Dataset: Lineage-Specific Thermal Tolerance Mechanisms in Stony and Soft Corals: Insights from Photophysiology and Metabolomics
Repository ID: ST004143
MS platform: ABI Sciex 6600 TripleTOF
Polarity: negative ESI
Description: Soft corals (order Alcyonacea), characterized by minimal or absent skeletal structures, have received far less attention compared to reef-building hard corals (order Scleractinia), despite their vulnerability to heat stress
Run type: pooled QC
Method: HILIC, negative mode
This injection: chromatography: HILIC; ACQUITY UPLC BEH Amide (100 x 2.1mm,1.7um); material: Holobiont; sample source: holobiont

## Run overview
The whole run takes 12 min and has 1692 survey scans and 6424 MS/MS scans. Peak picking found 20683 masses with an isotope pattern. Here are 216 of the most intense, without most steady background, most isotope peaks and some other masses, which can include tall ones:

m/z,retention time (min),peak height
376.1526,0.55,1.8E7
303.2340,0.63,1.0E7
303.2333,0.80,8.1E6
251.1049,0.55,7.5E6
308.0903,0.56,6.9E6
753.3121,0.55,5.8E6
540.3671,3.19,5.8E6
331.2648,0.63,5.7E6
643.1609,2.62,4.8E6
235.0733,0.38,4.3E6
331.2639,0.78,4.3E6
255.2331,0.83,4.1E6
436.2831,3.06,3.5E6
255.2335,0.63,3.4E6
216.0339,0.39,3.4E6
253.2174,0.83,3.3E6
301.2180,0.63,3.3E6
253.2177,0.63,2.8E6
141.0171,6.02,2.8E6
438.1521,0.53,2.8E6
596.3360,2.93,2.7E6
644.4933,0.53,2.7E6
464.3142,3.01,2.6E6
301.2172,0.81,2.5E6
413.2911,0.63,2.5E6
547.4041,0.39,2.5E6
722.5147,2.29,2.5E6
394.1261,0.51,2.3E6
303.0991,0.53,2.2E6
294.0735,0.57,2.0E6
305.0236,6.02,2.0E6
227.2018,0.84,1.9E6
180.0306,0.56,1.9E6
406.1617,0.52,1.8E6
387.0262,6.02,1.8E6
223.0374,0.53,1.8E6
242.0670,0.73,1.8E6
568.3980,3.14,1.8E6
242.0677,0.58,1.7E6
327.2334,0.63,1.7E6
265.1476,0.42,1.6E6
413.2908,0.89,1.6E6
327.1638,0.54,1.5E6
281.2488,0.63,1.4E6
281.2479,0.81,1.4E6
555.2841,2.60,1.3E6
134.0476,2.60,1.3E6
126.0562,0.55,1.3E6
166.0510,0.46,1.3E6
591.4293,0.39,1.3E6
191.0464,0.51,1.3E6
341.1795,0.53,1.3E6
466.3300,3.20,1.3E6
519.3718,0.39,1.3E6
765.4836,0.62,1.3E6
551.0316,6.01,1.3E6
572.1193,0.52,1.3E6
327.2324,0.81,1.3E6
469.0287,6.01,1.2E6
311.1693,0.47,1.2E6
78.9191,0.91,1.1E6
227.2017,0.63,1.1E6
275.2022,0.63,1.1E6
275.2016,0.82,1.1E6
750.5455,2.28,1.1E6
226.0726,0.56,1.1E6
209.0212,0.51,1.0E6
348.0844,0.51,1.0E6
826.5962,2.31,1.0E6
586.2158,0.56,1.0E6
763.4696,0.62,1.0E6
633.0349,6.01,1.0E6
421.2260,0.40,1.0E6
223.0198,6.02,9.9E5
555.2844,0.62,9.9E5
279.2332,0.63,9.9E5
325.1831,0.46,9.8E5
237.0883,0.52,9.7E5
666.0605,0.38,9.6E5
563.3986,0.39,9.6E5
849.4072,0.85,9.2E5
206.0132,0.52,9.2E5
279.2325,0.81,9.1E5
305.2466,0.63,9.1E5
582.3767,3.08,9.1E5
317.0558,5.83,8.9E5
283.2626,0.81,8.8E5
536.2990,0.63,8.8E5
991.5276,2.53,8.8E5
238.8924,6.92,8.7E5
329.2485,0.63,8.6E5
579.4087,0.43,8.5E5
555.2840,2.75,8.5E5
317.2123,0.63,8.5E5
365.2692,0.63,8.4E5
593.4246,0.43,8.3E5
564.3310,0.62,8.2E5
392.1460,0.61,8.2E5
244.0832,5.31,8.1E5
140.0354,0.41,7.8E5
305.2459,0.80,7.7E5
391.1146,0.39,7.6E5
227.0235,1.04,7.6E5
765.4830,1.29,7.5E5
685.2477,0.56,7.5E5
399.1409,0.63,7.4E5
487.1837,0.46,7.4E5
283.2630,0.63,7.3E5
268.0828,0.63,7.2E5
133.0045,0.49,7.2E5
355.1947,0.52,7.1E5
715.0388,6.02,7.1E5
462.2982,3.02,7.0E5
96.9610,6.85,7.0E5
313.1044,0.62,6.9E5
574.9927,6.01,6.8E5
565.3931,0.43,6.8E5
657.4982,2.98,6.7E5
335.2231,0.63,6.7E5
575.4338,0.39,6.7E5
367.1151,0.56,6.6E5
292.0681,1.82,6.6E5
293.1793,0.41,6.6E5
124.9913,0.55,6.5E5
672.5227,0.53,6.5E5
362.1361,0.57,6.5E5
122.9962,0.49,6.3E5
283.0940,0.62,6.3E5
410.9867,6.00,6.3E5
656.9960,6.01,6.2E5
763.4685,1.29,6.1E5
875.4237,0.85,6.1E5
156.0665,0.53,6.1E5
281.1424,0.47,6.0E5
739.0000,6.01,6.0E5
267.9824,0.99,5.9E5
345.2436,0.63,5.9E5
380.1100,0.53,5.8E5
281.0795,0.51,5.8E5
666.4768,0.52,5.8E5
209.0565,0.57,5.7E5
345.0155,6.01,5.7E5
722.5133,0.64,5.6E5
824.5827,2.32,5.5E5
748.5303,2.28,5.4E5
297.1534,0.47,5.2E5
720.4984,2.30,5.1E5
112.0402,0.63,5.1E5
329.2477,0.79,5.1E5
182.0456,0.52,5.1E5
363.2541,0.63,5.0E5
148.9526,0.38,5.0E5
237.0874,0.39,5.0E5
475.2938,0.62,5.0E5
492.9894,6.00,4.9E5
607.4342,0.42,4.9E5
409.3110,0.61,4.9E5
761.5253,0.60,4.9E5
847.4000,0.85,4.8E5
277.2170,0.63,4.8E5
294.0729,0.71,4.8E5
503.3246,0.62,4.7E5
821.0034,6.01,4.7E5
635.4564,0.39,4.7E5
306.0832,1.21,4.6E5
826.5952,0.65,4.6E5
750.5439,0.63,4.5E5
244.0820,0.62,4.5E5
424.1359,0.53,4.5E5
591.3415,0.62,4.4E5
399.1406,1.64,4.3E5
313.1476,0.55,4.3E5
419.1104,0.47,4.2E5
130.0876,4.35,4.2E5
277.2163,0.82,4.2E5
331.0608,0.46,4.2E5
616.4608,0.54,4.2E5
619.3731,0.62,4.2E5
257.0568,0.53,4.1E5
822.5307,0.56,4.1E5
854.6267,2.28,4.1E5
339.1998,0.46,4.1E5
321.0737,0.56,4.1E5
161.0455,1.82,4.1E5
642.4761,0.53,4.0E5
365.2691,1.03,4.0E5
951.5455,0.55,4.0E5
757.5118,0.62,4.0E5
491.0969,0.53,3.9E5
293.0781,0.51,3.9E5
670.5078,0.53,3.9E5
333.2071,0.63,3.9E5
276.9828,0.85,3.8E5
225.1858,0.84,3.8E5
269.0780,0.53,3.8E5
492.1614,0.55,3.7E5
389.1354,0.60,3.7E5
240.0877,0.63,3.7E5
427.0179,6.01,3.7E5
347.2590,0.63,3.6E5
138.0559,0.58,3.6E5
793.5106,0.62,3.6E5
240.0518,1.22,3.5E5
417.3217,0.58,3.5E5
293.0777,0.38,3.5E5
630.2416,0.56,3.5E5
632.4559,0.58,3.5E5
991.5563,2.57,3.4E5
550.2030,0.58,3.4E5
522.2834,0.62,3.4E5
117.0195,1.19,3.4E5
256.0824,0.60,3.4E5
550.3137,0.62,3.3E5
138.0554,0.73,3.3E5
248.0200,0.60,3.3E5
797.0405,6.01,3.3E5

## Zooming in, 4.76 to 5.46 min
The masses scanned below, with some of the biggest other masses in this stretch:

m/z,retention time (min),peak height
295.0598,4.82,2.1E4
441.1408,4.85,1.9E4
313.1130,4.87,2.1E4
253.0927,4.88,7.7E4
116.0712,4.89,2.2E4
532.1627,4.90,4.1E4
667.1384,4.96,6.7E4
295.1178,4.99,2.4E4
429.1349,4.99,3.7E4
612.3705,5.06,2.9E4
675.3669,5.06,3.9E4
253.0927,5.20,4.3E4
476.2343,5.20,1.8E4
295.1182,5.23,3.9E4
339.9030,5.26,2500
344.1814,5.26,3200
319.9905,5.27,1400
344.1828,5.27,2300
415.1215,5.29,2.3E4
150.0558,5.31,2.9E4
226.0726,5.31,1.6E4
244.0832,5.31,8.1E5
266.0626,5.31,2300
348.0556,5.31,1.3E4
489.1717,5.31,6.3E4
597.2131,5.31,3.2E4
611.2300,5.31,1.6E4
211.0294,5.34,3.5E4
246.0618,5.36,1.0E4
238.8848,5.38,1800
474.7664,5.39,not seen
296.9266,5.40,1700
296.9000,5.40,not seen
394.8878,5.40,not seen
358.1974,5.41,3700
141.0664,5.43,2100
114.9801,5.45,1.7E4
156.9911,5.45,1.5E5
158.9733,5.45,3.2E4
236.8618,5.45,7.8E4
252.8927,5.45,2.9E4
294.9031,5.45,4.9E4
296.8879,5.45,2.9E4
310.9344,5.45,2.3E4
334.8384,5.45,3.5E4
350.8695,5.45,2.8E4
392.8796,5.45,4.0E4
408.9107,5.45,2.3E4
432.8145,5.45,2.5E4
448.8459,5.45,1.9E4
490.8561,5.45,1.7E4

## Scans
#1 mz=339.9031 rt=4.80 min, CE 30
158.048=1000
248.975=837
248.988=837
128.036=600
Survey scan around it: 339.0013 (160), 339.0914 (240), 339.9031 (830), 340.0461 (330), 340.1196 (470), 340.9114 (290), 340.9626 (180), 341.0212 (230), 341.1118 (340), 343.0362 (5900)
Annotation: Likely inorganic or metal-containing ion. A better scan would help confirm this. The spectrum may be mixed.

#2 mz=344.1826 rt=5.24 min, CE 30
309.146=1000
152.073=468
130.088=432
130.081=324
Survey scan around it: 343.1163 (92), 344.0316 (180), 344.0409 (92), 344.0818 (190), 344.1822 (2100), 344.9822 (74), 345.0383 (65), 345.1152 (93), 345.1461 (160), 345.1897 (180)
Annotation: Best ion formula, uncertain: C15H26N3O6-.
Assigned peaks: 130.088 C6H12NO2-; 152.073 C8H10NO2- (loss of C7H16N2O4); 309.146 C15H21N2O5- (loss of H2O + NH3)

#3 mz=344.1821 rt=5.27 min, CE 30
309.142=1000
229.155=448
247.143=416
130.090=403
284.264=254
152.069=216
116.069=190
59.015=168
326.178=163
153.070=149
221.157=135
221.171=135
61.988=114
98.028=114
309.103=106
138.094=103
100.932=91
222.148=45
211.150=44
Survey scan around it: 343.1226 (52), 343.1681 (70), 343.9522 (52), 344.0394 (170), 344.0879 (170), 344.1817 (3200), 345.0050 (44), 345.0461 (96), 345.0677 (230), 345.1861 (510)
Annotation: Composition C15H26N3O6-; not identified further. A better scan would help confirm this.

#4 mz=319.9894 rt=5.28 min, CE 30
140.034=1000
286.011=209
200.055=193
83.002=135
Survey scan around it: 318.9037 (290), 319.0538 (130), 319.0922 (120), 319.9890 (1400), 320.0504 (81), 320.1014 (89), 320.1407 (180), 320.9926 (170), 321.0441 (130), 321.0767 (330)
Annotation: Candidate ion formulas, none certain: C10H10NO7S2- 0.14.

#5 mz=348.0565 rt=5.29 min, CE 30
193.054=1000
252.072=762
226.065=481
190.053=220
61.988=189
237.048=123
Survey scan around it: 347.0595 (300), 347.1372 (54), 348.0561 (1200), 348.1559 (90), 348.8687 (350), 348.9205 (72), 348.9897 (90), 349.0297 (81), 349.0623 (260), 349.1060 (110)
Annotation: Candidate ion formulas, none certain: C13H18NO6S2- 0.43.

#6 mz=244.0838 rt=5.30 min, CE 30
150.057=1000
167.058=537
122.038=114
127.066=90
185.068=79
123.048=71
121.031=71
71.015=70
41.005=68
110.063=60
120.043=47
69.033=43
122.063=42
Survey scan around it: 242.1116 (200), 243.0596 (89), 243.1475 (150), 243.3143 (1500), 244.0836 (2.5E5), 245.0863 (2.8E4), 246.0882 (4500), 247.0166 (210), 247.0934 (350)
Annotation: Ion C10H14NO6-, likely [M-H]- of C10H15NO6; structure open.
Ranked candidates for C10H15NO6 [M-H]-: COC1CC2C(=O)NC(CO)(C(=O)O)C2(C)O1 0.07; Mycosporine glycine, COC1=C(NCC(=O)O)CC(O)(CO)CC1=O 0.06; other 0.87
Assigned peaks: 41.005 C2HO-; 69.033 C4H5O- (loss of C6H9NO5); 71.015 C3H3O2- (loss of C7H11NO4); 150.057 C8H8NO2- (loss of C2H6O4)

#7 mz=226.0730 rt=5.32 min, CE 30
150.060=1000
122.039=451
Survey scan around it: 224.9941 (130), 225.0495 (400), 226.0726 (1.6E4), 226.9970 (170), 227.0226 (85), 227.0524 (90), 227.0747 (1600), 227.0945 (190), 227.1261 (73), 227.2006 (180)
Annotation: Best ion formula, uncertain: C10H12NO5-. This ion alone may not settle the call. Much of the strong signal is not assigned to this ion.

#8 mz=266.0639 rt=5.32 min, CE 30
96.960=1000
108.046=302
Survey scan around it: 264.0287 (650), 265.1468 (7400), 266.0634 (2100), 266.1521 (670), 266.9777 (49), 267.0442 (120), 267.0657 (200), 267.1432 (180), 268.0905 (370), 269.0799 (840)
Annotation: Composition C10H13NNaO6-; not identified further. This ion alone may not settle the call. Much of the strong signal is not assigned to this ion.

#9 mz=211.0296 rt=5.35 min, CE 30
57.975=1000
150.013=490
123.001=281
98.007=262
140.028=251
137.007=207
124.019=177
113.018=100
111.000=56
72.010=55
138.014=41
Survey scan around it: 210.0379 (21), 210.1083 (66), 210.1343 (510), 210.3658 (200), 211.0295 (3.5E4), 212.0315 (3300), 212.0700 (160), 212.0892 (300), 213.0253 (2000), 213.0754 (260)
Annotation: Ion C7H7N4O2S-, likely [M-H]- of C7H8N4O2S; structure open.
Assigned peaks: 57.975 CNS- (loss of C6H7N3O2); 72.010 C2H2NO2- (loss of C5H5N3S); 98.007 C4H4NS- (loss of C3H3N3O2); 113.018 C4H5N2S- (loss of C3H2N2O2); 123.001 C5H3N2S- (loss of C2H4N2O2); 140.028 C5H6N3S- (loss of C2HNO2); 150.013 C6H4N3S- (loss of CH3NO2)

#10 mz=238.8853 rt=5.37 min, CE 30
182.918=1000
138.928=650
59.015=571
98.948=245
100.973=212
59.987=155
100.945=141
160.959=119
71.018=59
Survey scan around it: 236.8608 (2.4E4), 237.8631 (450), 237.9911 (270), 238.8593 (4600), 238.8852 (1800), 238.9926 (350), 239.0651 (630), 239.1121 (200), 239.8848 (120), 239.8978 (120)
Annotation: Likely inorganic or metal-containing ion. The spectrum may be mixed.

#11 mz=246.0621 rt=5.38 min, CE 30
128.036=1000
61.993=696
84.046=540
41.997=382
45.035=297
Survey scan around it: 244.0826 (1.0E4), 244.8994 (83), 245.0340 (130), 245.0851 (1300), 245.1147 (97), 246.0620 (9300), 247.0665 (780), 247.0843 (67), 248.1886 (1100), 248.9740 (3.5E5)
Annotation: Best ion formula, uncertain: C9H12NO7-.
Ranked candidates for C9H13NO7 [M-H]-: N(2)-Succinylglutamate, O=C(O)CCC(=O)NC(CCC(=O)O)C(=O)O 0.37; 3-amino-4-oxohexane-1,3,5-tricarboxylic acid, CC(C(=O)O)C(=O)C(N)(CCC(=O)O)C(=O)O 0.05; [(3R)-5-amino-3,4-diformyloxyoxan-2-yl]methyl formate, NC1COC(COC=O)C(OC=O)C1OC=O 0.03; other 0.55
Assigned peaks: 41.997 CNO-; 45.035 C2H5O-; 84.046 C4H6NO- (loss of C5H6O6); 128.036 C5H6NO3- (loss of C4H6O4)

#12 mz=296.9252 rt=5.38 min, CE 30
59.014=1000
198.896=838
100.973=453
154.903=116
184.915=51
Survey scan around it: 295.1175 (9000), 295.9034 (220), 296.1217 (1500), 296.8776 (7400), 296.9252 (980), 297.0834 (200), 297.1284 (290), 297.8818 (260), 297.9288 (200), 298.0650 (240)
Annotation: Likely inorganic or metal-containing ion. The spectrum may be mixed.

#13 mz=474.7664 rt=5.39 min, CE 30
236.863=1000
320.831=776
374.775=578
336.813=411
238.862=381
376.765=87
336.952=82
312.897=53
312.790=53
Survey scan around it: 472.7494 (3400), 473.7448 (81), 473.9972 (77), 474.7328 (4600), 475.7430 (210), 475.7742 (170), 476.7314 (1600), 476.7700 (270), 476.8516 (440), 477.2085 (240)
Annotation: Likely inorganic or metal-containing ion.

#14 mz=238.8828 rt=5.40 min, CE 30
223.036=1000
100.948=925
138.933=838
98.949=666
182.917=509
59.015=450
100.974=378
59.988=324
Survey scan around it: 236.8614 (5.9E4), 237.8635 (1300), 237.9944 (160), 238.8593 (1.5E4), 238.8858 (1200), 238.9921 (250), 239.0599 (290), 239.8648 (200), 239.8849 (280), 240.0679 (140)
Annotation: Likely inorganic or metal-containing ion.

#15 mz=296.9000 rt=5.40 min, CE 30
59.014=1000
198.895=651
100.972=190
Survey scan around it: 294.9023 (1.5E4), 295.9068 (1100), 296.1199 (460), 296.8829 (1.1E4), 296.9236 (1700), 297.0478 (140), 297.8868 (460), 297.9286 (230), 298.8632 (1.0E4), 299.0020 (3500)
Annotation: Likely inorganic or metal-containing ion.

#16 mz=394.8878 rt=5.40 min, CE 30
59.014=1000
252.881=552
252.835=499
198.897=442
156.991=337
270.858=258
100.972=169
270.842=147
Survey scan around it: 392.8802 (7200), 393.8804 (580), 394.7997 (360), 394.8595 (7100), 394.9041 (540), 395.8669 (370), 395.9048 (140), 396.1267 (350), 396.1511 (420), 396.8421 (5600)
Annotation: Likely inorganic or metal-containing ion.

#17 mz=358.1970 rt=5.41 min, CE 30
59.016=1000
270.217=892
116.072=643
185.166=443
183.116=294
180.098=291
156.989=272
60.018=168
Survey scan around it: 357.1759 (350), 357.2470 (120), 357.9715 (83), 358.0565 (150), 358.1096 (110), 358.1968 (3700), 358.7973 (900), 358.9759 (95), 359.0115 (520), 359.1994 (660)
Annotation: Composition C16H28N3O6-; not identified further. A better scan would help confirm this.
Assigned peaks: 116.072 C5H10NO2-; 156.989 C4HN2O5-; 180.098 C5H14N3O4- (loss of C11H14O2); 183.116 C14H15-; 185.166 C10H21N2O- (loss of C6H7NO5); 270.217 C14H28N3O2- (loss of C2O4)

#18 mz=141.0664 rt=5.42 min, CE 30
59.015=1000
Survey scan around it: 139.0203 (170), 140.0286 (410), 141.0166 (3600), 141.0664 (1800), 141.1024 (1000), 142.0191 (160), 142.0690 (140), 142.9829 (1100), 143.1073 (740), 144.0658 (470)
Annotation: Best ion formula, uncertain: C6H9N2O2-. This ion alone may not settle the call. The spectrum may be mixed.
Assigned peaks: 59.015 C2H3O2- (loss of C4H6N2)

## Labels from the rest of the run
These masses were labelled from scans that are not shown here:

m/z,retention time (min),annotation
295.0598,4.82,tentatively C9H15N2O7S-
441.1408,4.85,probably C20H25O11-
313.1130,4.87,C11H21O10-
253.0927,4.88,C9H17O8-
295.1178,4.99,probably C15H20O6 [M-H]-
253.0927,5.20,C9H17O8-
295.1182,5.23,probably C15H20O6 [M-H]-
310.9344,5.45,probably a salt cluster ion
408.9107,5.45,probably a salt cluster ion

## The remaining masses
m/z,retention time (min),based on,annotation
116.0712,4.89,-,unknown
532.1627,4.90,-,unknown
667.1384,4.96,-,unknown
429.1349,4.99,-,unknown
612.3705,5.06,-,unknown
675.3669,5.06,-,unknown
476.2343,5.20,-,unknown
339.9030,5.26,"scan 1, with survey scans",probably an isotope peak of 337.9048
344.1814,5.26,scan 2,tentatively C15H26N3O6-
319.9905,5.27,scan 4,unknown
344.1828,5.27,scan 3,probably C15H26N3O6-
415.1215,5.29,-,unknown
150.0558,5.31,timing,probably an in-source fragment of the molecule that gives 244.0832 (C10H15NO6)
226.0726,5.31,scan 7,tentatively C10H12NO5- (the spectrum may be mixed)
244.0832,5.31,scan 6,probably C10H15NO6 [M-H]-
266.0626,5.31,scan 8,probably C10H13NNaO6- (the spectrum may be mixed)
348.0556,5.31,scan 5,unknown
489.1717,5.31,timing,probably [2M-H]- of the molecule that gives 244.0832 (C10H15NO6)
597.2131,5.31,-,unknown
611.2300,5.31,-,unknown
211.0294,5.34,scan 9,probably C7H8N4O2S [M-H]-
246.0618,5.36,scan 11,tentatively C9H12NO7-
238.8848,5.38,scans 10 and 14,probably an inorganic or metal-containing ion
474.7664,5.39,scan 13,"probably an inorganic or metal-containing ion (not in the survey scan, so doubtful)"
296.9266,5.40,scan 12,probably an inorganic or metal-containing ion
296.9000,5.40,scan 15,"probably an inorganic or metal-containing ion (not in the survey scan, so doubtful)"
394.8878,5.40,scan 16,"probably an inorganic or metal-containing ion (not in the survey scan, so doubtful)"
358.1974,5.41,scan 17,probably C16H28N3O6-
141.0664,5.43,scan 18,tentatively C6H9N2O2- (the spectrum may be mixed)
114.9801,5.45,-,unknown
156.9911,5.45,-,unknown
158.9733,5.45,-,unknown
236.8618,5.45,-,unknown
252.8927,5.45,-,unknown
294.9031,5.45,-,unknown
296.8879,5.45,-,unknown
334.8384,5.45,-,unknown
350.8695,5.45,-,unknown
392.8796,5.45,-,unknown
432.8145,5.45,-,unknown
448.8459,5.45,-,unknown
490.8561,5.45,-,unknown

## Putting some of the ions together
- At 5.31 min, 3 masses probably come from one molecule, C10H15NO6: 244.0832 [M-H]-, 489.1717 [2M-H]- and 150.0558 fragment.